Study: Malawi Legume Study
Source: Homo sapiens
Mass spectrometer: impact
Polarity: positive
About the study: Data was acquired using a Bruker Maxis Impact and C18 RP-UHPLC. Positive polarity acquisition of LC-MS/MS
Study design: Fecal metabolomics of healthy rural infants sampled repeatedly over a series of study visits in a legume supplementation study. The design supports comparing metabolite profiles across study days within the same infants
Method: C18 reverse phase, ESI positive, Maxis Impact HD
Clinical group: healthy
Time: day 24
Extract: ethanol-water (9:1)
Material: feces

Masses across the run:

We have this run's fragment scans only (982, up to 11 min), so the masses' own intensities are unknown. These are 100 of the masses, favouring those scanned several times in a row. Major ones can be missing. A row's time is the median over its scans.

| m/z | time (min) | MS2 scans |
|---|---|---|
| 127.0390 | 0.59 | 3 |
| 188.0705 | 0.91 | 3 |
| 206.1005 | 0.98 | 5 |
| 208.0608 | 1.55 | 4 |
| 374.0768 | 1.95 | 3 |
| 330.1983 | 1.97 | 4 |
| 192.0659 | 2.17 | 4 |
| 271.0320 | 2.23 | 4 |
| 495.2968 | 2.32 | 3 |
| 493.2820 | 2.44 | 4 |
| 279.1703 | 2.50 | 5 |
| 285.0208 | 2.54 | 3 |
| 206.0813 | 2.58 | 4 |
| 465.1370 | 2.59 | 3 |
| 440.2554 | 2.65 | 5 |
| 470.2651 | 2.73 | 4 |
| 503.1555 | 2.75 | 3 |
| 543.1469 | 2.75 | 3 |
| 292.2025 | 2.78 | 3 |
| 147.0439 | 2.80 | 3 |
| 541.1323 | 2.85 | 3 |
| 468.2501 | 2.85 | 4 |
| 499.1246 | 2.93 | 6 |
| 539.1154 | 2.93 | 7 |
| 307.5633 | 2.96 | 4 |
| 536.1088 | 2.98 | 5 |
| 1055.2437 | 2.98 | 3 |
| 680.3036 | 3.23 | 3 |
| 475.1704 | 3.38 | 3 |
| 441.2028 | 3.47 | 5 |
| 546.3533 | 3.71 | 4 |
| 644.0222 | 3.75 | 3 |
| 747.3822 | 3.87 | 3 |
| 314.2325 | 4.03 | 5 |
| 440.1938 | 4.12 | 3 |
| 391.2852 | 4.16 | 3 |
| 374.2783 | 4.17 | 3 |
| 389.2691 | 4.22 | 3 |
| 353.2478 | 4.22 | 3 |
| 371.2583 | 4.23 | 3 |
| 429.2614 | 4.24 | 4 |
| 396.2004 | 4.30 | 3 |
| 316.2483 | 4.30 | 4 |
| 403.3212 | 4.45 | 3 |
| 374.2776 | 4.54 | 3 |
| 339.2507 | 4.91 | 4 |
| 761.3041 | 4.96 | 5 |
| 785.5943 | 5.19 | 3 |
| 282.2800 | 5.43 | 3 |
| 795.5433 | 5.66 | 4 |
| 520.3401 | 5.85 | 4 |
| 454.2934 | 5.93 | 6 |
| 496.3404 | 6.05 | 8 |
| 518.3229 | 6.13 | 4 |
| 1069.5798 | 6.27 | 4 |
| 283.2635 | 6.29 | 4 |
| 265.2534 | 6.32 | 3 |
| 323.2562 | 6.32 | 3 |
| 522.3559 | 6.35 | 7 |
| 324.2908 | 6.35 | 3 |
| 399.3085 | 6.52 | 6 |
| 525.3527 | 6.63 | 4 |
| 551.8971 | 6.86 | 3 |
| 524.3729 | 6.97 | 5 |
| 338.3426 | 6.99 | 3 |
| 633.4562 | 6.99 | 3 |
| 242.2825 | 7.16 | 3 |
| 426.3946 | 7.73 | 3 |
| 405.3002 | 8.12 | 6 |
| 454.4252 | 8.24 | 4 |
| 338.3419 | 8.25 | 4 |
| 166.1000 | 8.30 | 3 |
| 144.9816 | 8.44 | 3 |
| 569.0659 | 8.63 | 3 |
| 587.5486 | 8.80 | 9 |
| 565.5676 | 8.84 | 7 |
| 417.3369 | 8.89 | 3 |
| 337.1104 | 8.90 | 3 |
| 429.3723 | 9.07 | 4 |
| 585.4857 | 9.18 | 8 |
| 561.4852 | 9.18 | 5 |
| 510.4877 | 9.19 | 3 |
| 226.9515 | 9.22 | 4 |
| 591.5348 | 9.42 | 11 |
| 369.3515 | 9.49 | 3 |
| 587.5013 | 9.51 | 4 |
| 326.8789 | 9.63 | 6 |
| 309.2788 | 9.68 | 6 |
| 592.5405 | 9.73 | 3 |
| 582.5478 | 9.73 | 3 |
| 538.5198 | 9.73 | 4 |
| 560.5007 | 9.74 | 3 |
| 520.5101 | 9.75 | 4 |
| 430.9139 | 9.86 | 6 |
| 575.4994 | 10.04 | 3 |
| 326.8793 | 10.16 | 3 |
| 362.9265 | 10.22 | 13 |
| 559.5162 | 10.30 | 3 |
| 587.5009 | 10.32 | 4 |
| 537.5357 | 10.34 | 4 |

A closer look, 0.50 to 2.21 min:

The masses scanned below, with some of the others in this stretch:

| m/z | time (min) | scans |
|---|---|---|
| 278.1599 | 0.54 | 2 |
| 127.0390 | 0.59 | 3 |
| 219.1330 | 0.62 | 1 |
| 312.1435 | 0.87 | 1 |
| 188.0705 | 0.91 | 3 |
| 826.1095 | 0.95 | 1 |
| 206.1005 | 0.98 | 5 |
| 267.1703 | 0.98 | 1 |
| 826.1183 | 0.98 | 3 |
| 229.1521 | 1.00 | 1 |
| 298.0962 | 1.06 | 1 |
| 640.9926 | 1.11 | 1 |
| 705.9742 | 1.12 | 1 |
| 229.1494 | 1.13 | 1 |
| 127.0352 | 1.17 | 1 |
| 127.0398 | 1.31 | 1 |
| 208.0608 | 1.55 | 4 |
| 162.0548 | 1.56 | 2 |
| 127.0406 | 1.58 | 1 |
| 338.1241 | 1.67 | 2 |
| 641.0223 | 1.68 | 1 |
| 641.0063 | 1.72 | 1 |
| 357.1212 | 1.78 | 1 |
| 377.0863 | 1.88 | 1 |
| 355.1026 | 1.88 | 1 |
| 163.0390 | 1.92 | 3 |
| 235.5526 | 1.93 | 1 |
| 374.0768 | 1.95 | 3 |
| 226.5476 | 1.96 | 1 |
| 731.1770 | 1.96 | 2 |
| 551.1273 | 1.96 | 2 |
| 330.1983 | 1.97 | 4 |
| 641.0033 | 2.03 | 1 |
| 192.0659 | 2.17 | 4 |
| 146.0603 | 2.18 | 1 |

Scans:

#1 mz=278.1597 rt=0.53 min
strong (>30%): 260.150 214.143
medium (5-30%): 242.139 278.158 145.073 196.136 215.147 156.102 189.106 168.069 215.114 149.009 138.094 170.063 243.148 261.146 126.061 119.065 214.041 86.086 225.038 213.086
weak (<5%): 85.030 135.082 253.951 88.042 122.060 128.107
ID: Likely formula C12H23NO6 ([M+H]+, ion C12H24NO6+). A better scan would help confirm this.
Peak formulas, by exact mass:
- m/z 278.158 precursor
- m/z 260.150 C12H22NO5+ (H2O lost)
- m/z 242.139 C12H20NO4+ (2 H2O lost)
- m/z 214.143 C11H20NO3+ (CH2O2 + H2O lost)
- m/z 156.102 C8H14NO2+ (C4H10O4 lost)
- m/z 149.009 C4H5O6+ (C8H19N lost)
- m/z 135.082 C9H11O+
- m/z 128.107 C7H14NO+ (C5H10O5 lost)
- m/z 122.060 C7H8NO+

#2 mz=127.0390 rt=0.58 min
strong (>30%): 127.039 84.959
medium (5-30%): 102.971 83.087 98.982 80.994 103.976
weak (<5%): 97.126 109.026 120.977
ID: Reads as inorganic or metal-containing ion.

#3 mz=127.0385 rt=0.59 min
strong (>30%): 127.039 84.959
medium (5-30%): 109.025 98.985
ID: Tentative composition C6H7O3+.

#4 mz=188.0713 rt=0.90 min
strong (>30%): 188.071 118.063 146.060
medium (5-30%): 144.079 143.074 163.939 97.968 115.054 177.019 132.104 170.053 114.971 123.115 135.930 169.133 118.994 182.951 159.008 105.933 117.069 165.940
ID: Ion formula C11H10NO2+; adduct and structure open.

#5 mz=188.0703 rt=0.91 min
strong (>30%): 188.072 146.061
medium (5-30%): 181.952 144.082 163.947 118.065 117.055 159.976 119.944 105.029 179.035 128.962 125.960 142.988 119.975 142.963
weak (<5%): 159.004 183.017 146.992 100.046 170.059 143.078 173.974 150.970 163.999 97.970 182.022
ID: Ion formula C11H10NO2+; adduct and structure open.

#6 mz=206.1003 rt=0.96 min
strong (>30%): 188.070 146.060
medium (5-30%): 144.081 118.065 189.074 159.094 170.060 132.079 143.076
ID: Low-mass fragments fit 144.081 C10H10N+, 118.065 C8H8N+.

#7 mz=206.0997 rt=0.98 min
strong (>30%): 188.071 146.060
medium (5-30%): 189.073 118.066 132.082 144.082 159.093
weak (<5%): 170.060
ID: Low-mass fragments fit 144.082 C10H10N+, 132.082 C9H10N+, 118.066 C8H8N+.

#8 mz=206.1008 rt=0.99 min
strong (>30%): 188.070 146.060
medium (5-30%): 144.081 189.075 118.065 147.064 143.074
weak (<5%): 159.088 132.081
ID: Low-mass fragments fit 144.081 C10H10N+, 118.065 C8H8N+.

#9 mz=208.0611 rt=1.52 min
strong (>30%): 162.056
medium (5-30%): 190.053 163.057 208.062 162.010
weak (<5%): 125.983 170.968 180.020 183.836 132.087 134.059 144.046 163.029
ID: Likely formula C10H9NO4 ([M+H]+, ion C10H10NO4+). A better scan would help confirm this.
Peak formulas, by exact mass:
- m/z 208.062 precursor
- m/z 162.056 C9H8NO2+ (CH2O2 lost)
- m/z 134.059 C8H8NO+ (C2H2O3 lost)
- m/z 125.983 C4NO4+ (C6H10 lost)

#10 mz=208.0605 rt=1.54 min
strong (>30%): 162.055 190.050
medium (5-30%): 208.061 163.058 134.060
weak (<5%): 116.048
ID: Likely formula C10H9NO4 ([M+H]+, ion C10H10NO4+). A better scan would help confirm this.
Peak formulas, by exact mass:
- m/z 208.061 precursor
- m/z 190.050 C10H8NO3+ (H2O lost)
- m/z 162.055 C9H8NO2+ (CH2O2 lost)
- m/z 134.060 C8H8NO+ (C2H2O3 lost)

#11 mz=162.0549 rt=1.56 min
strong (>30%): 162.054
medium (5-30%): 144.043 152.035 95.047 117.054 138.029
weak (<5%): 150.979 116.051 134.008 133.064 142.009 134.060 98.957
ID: Likely formula C9H7NO2 ([M+H]+, ion C9H8NO2+).

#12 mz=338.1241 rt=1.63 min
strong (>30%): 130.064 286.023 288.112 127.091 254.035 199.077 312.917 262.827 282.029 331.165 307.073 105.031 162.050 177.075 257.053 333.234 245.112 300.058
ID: Ion formula C16H20NO7+; adduct and structure open. A better scan would help confirm this.

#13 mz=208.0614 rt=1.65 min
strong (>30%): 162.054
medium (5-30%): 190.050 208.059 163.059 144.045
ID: Likely formula C10H9NO4 ([M+H]+, ion C10H10NO4+).
Peak formulas, by exact mass:
- m/z 208.059 precursor
- m/z 190.050 C10H8NO3+ (H2O lost)
- m/z 162.054 C9H8NO2+ (CH2O2 lost)
- m/z 144.045 C9H6NO+ (CH2O2 + H2O lost)
Chance of each structure for C10H9NO4 [M+H]+:
- 2-(6-hydroxy-2-oxo-1,3-dihydroindol-3-yl)acetic acid, O=C(O)CC1C(=O)Nc2cc(O)ccc21 8%
- 2-(7-hydroxy-2-oxo-1,3-dihydroindol-3-yl)acetic acid, O=C(O)CC1C(=O)Nc2c(O)cccc21 7%
- 2-(5-hydroxy-2-oxo-1,3-dihydroindol-3-yl)acetic acid, O=C(O)CC1C(=O)Nc2ccc(O)cc21 (in silico) 5%
- none of these 80%

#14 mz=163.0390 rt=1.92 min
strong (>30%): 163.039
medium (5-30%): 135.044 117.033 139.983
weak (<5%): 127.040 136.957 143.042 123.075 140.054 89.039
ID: Likely formula C9H6O3 ([M+H]+, ion C9H7O3+).
Peak formulas, by exact mass:
- m/z 163.039 precursor
- m/z 135.044 C8H7O2+ (CO lost)
- m/z 117.033 C8H5O+ (CH2O2 lost)
- m/z 89.039 C7H5+ (C2H2O3 lost)
Chance of each structure for C9H6O3 [M+H]+:
- 5-hydroxycyclopenta[c]pyran-1-carbaldehyde, O=Cc1occc2c(O)ccc1-2 7%
- 7-hydroxy-1-benzofuran-3-carbaldehyde, O=Cc1coc2c(O)cccc12 3%
- none of these 90%

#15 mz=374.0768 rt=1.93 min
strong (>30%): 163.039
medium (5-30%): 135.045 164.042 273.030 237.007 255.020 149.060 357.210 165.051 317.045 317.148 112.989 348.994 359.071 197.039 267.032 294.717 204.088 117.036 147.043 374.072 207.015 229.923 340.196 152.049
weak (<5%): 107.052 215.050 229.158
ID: Ranked ion formulas (unconfirmed): C20H12N3O5+ 0.17.

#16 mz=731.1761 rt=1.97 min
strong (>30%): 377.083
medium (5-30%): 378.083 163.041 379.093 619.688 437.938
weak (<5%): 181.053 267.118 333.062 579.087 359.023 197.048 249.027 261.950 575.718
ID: Tentative composition C32H36NaO18+. A better scan would help confirm this.
Peak formulas, by exact mass:
- m/z 379.093 C23H16NaO4+
- m/z 333.062 C16H13O8+
- m/z 267.118 C21H15+

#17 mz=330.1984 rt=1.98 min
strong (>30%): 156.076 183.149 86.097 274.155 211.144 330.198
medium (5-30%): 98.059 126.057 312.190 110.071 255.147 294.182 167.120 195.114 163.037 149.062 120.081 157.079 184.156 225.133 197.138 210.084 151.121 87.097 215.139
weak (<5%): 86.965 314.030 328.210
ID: Low-mass fragments fit 120.081 C8H10N+, 86.097 C5H12N+.

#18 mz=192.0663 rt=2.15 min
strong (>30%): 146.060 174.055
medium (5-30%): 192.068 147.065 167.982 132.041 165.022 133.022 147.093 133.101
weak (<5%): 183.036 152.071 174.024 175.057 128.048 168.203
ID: Tentatively (2-oxo-2,3-dihydro-1H-indol-3-yl)acetic acid, O=C(O)CC1C(O)=Nc2ccccc21 (C10H9NO3, [M+H]+). A better scan would help confirm this.
Peak formulas, by exact mass:
- m/z 174.055 C10H8NO2+ (H2O lost)
- m/z 146.060 C9H8NO+ (CH2O2 lost)
Chance of each structure for C10H9NO3 [M+H]+:
- (2-oxo-2,3-dihydro-1H-indol-3-yl)acetic acid, O=C(O)CC1C(O)=Nc2ccccc21 56%
- 5-hydroxyindole-3-acetic acid, O=C(O)Cc1c[nH]c2ccc(O)cc12 4%
- none of these 40%

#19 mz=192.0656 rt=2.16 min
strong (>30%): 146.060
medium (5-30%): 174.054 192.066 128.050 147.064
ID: Tentatively (2-oxo-2,3-dihydro-1H-indol-3-yl)acetic acid, O=C(O)CC1C(O)=Nc2ccccc21 (C10H9NO3, [M+H]+). A better scan would help confirm this.
Peak formulas, by exact mass:
- m/z 192.066 precursor
- m/z 174.054 C10H8NO2+ (H2O lost)
- m/z 146.060 C9H8NO+ (CH2O2 lost)
- m/z 128.050 C9H6N+ (CH2O2 + H2O lost)
Chance of each structure for C10H9NO3 [M+H]+:
- (2-oxo-2,3-dihydro-1H-indol-3-yl)acetic acid, O=C(O)CC1C(O)=Nc2ccccc21 57%
- 5-hydroxyindole-3-acetic acid, O=C(O)Cc1c[nH]c2ccc(O)cc12 4%
- none of these 39%

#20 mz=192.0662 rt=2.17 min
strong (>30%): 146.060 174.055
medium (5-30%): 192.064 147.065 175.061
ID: [M+H]+ of C10H9NO3, probably (2-oxo-2,3-dihydro-1H-indol-3-yl)acetic acid, O=C(O)CC1C(O)=Nc2ccccc21. Class: Indoles and derivatives.
Peak formulas, by exact mass:
- m/z 192.064 precursor
- m/z 174.055 C10H8NO2+ (H2O lost)
- m/z 146.060 C9H8NO+ (CH2O2 lost)
Chance of each structure for C10H9NO3 [M+H]+:
- (2-oxo-2,3-dihydro-1H-indol-3-yl)acetic acid, O=C(O)CC1C(O)=Nc2ccccc21 78%
- 4-hydroxy-1,2-dihydroquinoline-2-carboxylic acid, O=C(O)C1C=C(O)c2ccccc2N1 3%
- none of these 19%

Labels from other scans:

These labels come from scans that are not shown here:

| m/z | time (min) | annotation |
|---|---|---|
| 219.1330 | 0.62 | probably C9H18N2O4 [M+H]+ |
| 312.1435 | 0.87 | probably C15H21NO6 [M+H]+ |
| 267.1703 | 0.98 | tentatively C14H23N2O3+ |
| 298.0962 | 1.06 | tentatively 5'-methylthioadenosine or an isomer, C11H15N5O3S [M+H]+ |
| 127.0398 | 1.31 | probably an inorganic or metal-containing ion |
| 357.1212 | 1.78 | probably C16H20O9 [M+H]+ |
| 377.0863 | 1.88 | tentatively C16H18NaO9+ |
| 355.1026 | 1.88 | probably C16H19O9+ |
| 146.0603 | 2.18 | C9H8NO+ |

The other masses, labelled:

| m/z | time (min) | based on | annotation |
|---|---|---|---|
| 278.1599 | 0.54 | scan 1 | probably C12H23NO6 [M+H]+ |
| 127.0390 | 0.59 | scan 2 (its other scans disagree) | probably an inorganic or metal-containing ion |
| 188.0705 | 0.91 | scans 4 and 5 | probably C11H10NO2+ |
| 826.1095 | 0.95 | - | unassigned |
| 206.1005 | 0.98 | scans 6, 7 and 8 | unassigned |
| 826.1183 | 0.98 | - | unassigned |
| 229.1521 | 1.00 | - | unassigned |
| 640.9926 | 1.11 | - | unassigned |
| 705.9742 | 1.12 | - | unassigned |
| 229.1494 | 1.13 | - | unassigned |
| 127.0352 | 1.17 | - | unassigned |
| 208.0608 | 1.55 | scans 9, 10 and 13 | probably C10H9NO4 [M+H]+ |
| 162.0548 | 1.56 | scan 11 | probably C9H7NO2 [M+H]+ |
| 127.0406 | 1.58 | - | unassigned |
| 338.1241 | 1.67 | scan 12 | probably C16H20NO7+ |
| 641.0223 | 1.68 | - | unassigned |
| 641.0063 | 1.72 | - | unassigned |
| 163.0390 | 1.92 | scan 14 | probably C9H6O3 [M+H]+ |
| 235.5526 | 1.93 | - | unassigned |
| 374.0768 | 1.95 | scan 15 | unassigned |
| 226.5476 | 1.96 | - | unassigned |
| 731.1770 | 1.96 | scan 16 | tentatively C32H36NaO18+ |
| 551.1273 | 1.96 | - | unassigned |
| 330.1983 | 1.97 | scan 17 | unassigned |
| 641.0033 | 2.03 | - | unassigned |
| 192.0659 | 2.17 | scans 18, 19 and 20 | likely (2-oxo-2,3-dihydro-1H-indol-3-yl)acetic acid, C10H9NO3 [M+H]+ |